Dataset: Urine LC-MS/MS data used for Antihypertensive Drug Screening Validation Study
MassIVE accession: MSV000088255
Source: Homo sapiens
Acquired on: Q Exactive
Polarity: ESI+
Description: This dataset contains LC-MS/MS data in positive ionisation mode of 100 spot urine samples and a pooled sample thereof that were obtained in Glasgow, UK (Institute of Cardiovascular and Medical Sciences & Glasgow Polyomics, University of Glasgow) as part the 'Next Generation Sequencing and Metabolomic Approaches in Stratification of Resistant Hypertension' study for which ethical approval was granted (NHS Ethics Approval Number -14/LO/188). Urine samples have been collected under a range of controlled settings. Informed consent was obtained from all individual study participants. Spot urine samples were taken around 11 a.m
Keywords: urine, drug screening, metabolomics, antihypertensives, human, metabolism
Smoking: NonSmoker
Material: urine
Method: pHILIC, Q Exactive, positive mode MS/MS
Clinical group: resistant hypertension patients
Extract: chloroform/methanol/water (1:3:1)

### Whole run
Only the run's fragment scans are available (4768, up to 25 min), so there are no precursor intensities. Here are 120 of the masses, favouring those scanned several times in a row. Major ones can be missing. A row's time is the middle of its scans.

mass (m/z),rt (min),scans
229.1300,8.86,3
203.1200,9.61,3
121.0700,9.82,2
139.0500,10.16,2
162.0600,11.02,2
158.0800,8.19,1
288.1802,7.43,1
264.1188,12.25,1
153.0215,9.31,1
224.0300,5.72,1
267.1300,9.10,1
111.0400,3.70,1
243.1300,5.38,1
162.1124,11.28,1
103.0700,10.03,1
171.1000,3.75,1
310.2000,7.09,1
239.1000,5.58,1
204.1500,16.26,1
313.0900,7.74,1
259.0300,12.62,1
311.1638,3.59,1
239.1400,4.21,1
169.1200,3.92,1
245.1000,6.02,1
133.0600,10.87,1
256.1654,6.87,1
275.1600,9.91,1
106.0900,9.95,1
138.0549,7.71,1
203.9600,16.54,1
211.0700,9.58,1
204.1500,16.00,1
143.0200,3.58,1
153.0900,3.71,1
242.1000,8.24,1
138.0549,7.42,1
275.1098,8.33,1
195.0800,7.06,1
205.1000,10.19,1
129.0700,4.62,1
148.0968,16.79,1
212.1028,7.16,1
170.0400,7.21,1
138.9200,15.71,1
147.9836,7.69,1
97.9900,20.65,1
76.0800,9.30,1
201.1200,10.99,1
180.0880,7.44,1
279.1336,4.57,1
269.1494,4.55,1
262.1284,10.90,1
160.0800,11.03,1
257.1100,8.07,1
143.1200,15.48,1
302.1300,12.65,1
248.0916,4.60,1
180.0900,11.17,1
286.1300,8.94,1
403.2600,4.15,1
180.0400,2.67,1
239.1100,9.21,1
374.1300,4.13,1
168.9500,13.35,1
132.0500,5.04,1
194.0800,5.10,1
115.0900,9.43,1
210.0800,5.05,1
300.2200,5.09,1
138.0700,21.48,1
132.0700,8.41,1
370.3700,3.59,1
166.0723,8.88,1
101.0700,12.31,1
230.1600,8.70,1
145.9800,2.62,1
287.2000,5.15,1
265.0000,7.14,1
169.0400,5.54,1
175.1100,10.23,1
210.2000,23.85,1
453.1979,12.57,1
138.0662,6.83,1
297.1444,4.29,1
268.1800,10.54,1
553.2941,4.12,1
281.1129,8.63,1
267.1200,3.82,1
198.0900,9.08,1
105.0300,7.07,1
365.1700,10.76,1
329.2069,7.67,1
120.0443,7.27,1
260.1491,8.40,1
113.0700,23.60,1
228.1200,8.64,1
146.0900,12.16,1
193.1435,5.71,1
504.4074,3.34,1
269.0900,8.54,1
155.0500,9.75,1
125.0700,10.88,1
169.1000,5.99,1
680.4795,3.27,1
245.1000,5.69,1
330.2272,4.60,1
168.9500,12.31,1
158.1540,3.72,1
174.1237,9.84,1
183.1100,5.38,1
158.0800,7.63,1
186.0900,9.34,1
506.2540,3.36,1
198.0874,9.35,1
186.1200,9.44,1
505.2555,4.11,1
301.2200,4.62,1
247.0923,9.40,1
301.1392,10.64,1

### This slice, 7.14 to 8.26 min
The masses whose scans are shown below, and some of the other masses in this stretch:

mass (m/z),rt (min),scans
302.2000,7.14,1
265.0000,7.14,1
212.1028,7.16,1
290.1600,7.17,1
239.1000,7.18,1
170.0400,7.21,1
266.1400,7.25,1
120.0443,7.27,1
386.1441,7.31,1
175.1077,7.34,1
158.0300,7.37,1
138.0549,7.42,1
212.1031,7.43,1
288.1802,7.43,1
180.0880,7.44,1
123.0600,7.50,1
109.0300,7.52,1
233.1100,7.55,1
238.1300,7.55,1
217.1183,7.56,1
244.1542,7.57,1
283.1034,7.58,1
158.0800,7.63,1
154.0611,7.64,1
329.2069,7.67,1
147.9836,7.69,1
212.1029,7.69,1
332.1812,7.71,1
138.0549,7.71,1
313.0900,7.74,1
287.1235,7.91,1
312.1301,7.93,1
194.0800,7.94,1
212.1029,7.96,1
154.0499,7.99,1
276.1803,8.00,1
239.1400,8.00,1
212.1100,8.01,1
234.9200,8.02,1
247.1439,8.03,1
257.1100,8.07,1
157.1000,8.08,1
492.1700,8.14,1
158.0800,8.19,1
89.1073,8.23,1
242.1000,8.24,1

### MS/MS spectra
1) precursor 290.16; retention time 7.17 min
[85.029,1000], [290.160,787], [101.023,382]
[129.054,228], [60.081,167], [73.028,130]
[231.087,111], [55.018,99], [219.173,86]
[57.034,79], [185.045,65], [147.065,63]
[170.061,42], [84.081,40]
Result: acylcarnitine; CAR 6:1;O2; C13H23NO6; [M+H]+. Only the carbons, unsaturation and extra oxygens of the chain are known.
Annotated peaks:
- 55.018 = C3H3O+
- 57.034 = C3H5O+
- 60.081 = C3H10N+
- 73.028 = C3H5O2+
- 84.081 = C5H10N+
- 85.029 = C4H5O2+
- 101.023 = C4H5O3+ loss of C9H19NO3
- 129.054 = C6H9O3+ loss of C7H15NO3
- 147.065 = C6H11O4+ loss of C7H13NO2
- 231.087 = C10H15O6+ loss of C3H9N
- 290.160 = C13H24NO6+ precursor

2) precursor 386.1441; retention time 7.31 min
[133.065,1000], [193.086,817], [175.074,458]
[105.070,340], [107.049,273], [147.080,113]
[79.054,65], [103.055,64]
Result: By mass alone: 107.049 C7H7O+, 105.070 C8H9+, 103.055 C8H7+, 79.054 C6H7+. Formula: undetermined. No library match.

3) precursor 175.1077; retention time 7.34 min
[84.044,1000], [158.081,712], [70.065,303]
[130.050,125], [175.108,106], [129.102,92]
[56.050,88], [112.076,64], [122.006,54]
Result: C7H14N2O3, seen as [M+H]+. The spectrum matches Theanine, CCN=C(O)CCC(N)C(=O)O (MSI level 2). The isomer N-Alpha-Acetyl-Ornithine (CC(=O)NC(CCCN)C(=O)O) fits about as well. Compound class: Carboxylic acids and derivatives.
Annotated peaks:
- 70.065 = C4H8N+ loss of C3H7NO3
- 84.044 = C4H6NO+ loss of C3H9NO2
- 129.102 = C6H13N2O+ loss of CH2O2
- 130.050 = C5H8NO3+ loss of C2H7N
- 158.081 = C7H12NO3+ loss of NH3
- 175.108 = C7H15N2O3+ precursor

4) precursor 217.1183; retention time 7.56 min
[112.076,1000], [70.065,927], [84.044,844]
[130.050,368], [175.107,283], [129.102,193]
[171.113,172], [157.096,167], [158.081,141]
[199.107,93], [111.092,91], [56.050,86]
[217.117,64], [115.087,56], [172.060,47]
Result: [M+H]+ of C9H16N2O4. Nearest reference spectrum 2,5-Bis(acetylamino)pentanoic acid, CC(=O)NCCCC(NC(C)=O)C(=O)O; the fit is partial, so an isomer is as likely.
Annotated peaks:
- 56.050 = C3H6N+ loss of C6H11NO4
- 70.065 = C4H8N+ loss of C5H9NO4
- 112.076 = C6H10NO+ loss of C3H7NO3
- 115.087 = C5H11N2O+ loss of C4H6O3
- 129.102 = C6H13N2O+ loss of C3H4O3
- 130.050 = C5H8NO3+ loss of C4H9NO
- 157.096 = C7H13N2O2+ loss of C2H4O2
- 158.081 = C7H12NO3+ loss of C2H5NO
- 171.113 = C8H15N2O2+ loss of CH2O2
- 175.107 = C7H15N2O3+ loss of C2H2O
- 199.107 = C9H15N2O3+ loss of H2O
- 217.117 = C9H17N2O4+ precursor

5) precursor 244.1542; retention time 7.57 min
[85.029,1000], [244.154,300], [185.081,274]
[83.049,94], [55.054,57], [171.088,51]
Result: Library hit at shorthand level: CAR 5:1 | C12H22NO4 | [M]+.
Annotated peaks:
- 55.054 = C4H7+ loss of C8H15NO4
- 83.049 = C5H7O+ loss of C7H15NO3
- 85.029 = C4H5O2+ loss of C8H17NO2
- 185.081 = C9H13O4+ loss of C3H9N
- 244.154 = C12H22NO4+ precursor

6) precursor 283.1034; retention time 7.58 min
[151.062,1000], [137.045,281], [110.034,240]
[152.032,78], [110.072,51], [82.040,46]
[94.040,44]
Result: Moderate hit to 1-Methylinosine, Cn1cnc2c(ncn2C2OC(CO)C(O)C2O)c1=O; C11H14N4O5 as [M+H]+. The formula is firmer than the structure. Belongs to Nucleosides, nucleotides, and analogues > Purine nucleosides.
Annotated peaks:
- 82.040 = C3H4N3+
- 94.040 = C4H4N3+ loss of C7H11NO5
- 110.034 = C4H4N3O+ loss of C7H11NO4
- 151.062 = C6H7N4O+ loss of C5H8O4

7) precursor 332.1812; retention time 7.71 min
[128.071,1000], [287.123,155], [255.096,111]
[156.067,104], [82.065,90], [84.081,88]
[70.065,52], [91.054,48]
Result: By mass alone: 128.071 C6H10NO2+, 84.081 C5H10N+, 82.065 C5H8N+, 70.065 C4H8N+. Formula: undetermined. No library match.

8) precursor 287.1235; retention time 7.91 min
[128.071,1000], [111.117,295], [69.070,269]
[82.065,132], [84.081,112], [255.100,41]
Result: By mass alone: 128.071 C6H10NO2+, 84.081 C5H10N+, 82.065 C5H8N+, 69.070 C5H9+. Formula: undetermined. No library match.

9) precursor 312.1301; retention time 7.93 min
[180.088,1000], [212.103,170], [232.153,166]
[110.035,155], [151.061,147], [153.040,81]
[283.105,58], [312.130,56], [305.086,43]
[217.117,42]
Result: Formula C12H17N5O5, ion [M+H]+. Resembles N2,N2-Dimethylguanosine (CN(C)c1nc(=O)c2ncn(C3OC(CO)C(O)C3O)c2[nH]1) but not peak for peak; possibly an isomer.
Annotated peaks:
- 110.035 = C4H4N3O+
- 153.040 = C5H5N4O2+ loss of C7H13NO3
- 180.088 = C7H10N5O+ loss of C5H8O4
- 312.130 = C12H18N5O5+ precursor

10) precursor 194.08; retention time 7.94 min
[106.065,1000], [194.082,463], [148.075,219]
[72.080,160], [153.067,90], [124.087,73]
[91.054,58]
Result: By mass alone: 124.087 C6H10N3+, 106.065 C7H8N+, 91.054 C7H7+, 72.080 C4H10N+. Formula: undetermined. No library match.

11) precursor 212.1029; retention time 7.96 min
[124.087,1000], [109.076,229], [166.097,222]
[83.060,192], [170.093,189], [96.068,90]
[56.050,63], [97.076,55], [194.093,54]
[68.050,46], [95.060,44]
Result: Level 3: C9H13N3O3 | [M+H]+ | N-Acetyl-3-methylhistidine or isomer | CC(=O)NC(Cc1cncn1C)C(=O)O. Belongs to Organic acids and derivatives > Carboxylic acids and derivatives.
Annotated peaks:
- 83.060 = C4H7N2+ loss of C5H7NO3
- 95.060 = C5H7N2+ loss of C4H7NO3
- 97.076 = C5H9N2+ loss of C4H5NO3
- 109.076 = C6H9N2+ loss of C3H5NO3
- 124.087 = C6H10N3+ loss of C3H4O3
- 166.097 = C8H12N3O+ loss of CH2O2
- 170.093 = C7H12N3O2+ loss of C2H2O
- 194.093 = C9H12N3O2+ loss of H2O

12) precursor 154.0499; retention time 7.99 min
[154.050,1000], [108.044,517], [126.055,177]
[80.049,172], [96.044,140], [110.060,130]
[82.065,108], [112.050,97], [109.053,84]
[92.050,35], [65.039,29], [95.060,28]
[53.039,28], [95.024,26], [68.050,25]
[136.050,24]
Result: Level 3: C7H7NO3 | [M+H]+ | 1-Methyl-6-oxo-1,6-dihydropyridine-3-carboxylic acid or isomer | Cn1cc(C(=O)O)ccc1=O. Class: Organoheterocyclic compounds / Pyridines and derivatives.
Annotated peaks:
- 53.039 = C4H5+ loss of C3H3NO3
- 65.039 = C5H5+ loss of C2H3NO3
- 80.049 = C5H6N+ loss of C2H2O3
- 82.065 = C5H8N+ loss of C2O3
- 96.044 = C5H6NO+ loss of C2H2O2
- 108.044 = C6H6NO+ loss of CH2O2
- 110.060 = C6H8NO+ loss of CO2
- 126.055 = C6H8NO2+ loss of CO
- 154.050 = C7H8NO3+ precursor

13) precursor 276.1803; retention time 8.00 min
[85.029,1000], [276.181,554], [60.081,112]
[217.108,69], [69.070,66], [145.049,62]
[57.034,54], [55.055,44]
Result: acylcarnitine; CAR 6:0;O; C13H25NO5; [M+H]+.
Annotated peaks:
- 55.055 = C4H7+
- 57.034 = C3H5O+
- 60.081 = C3H10N+
- 69.070 = C5H9+
- 85.029 = C4H5O2+ loss of C9H21NO3
- 145.049 = C6H9O4+ loss of C7H17NO
- 217.108 = C10H17O5+ loss of C3H9N
- 276.181 = C13H26NO5+ precursor

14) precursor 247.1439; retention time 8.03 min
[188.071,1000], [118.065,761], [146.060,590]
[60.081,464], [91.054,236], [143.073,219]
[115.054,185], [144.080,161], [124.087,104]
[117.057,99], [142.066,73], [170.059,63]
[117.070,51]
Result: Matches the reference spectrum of Hypaphorine. Formula C14H19N2O2, ion [M]+, structure C[N+](C)(C)C(Cc1c[nH]c2ccccc12)C(=O)O.
Annotated peaks:
- 60.081 = C3H10N+ protonated trimethylamine
- 91.054 = C7H7+ loss of C7H12N2O2
- 115.054 = C9H7+ loss of C5H12N2O2
- 117.070 = C9H9+ loss of C5H10N2O2
- 118.065 = C8H8N+ loss of C6H11NO2
- 142.066 = C10H8N+ loss of C4H11NO2
- 143.073 = C10H9N+•
- 144.080 = C10H10N+ loss of C4H9NO2
- 146.060 = C9H8NO+ loss of C5H11NO
- 170.059 = C11H8NO+
- 188.071 = C11H10NO2+ loss of C3H9N

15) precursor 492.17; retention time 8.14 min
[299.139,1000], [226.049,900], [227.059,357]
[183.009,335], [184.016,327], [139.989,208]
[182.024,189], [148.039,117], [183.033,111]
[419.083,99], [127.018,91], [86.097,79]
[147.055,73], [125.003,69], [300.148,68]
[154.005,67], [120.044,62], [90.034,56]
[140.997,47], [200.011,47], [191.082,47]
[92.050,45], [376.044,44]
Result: By mass alone: 90.034 C6H4N+, 86.097 C5H12N+. Formula: undetermined. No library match.

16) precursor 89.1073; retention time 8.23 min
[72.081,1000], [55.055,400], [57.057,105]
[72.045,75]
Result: By mass alone: 72.081 C4H10N+. Formula: undetermined. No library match.

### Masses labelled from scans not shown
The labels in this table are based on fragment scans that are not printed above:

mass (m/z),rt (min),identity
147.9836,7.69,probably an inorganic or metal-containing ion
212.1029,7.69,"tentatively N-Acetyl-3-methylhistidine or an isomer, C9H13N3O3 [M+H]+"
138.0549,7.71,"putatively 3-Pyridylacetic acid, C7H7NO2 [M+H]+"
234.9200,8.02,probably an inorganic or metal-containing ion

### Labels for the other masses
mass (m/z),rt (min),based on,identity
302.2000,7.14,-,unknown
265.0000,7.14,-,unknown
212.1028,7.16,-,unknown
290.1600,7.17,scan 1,"CAR 6:1;O2, C13H23NO6 [M+H]+"
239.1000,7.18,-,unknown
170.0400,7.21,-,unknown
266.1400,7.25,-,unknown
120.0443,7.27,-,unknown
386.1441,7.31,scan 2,unknown
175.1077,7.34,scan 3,"putatively Theanine or an isomer, C7H14N2O3 [M+H]+"
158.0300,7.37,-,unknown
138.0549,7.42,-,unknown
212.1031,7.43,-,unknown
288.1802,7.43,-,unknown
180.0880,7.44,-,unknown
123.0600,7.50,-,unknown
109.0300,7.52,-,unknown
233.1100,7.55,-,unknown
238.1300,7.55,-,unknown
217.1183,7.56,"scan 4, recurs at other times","tentatively 2,5-Bis(acetylamino)pentanoic acid or an isomer, C9H16N2O4 [M+H]+ (perhaps background, or a peak's tail)"
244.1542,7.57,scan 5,"putatively CAR 5:1, C12H22NO4 [M]+"
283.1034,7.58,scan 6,"tentatively 1-Methylinosine or an isomer, C11H14N4O5 [M+H]+"
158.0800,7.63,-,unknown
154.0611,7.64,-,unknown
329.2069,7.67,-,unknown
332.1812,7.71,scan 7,unknown
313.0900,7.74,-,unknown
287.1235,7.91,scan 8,unknown
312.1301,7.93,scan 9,"tentatively N2,N2-Dimethylguanosine or an isomer, C12H17N5O5 [M+H]+"
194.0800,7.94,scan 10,unknown
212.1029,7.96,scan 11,"tentatively N-Acetyl-3-methylhistidine or an isomer, C9H13N3O3 [M+H]+"
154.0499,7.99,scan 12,"tentatively 1-Methyl-6-oxo-1,6-dihydropyridine-3-carboxylic acid or an isomer, C7H7NO3 [M+H]+"
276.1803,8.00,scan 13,"CAR 6:0;O, C13H25NO5 [M+H]+"
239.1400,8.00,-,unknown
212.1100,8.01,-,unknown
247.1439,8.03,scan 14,"putatively Hypaphorine, C14H19N2O2 [M]+"
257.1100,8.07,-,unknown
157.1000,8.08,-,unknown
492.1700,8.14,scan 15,unknown
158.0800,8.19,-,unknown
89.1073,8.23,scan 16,unknown
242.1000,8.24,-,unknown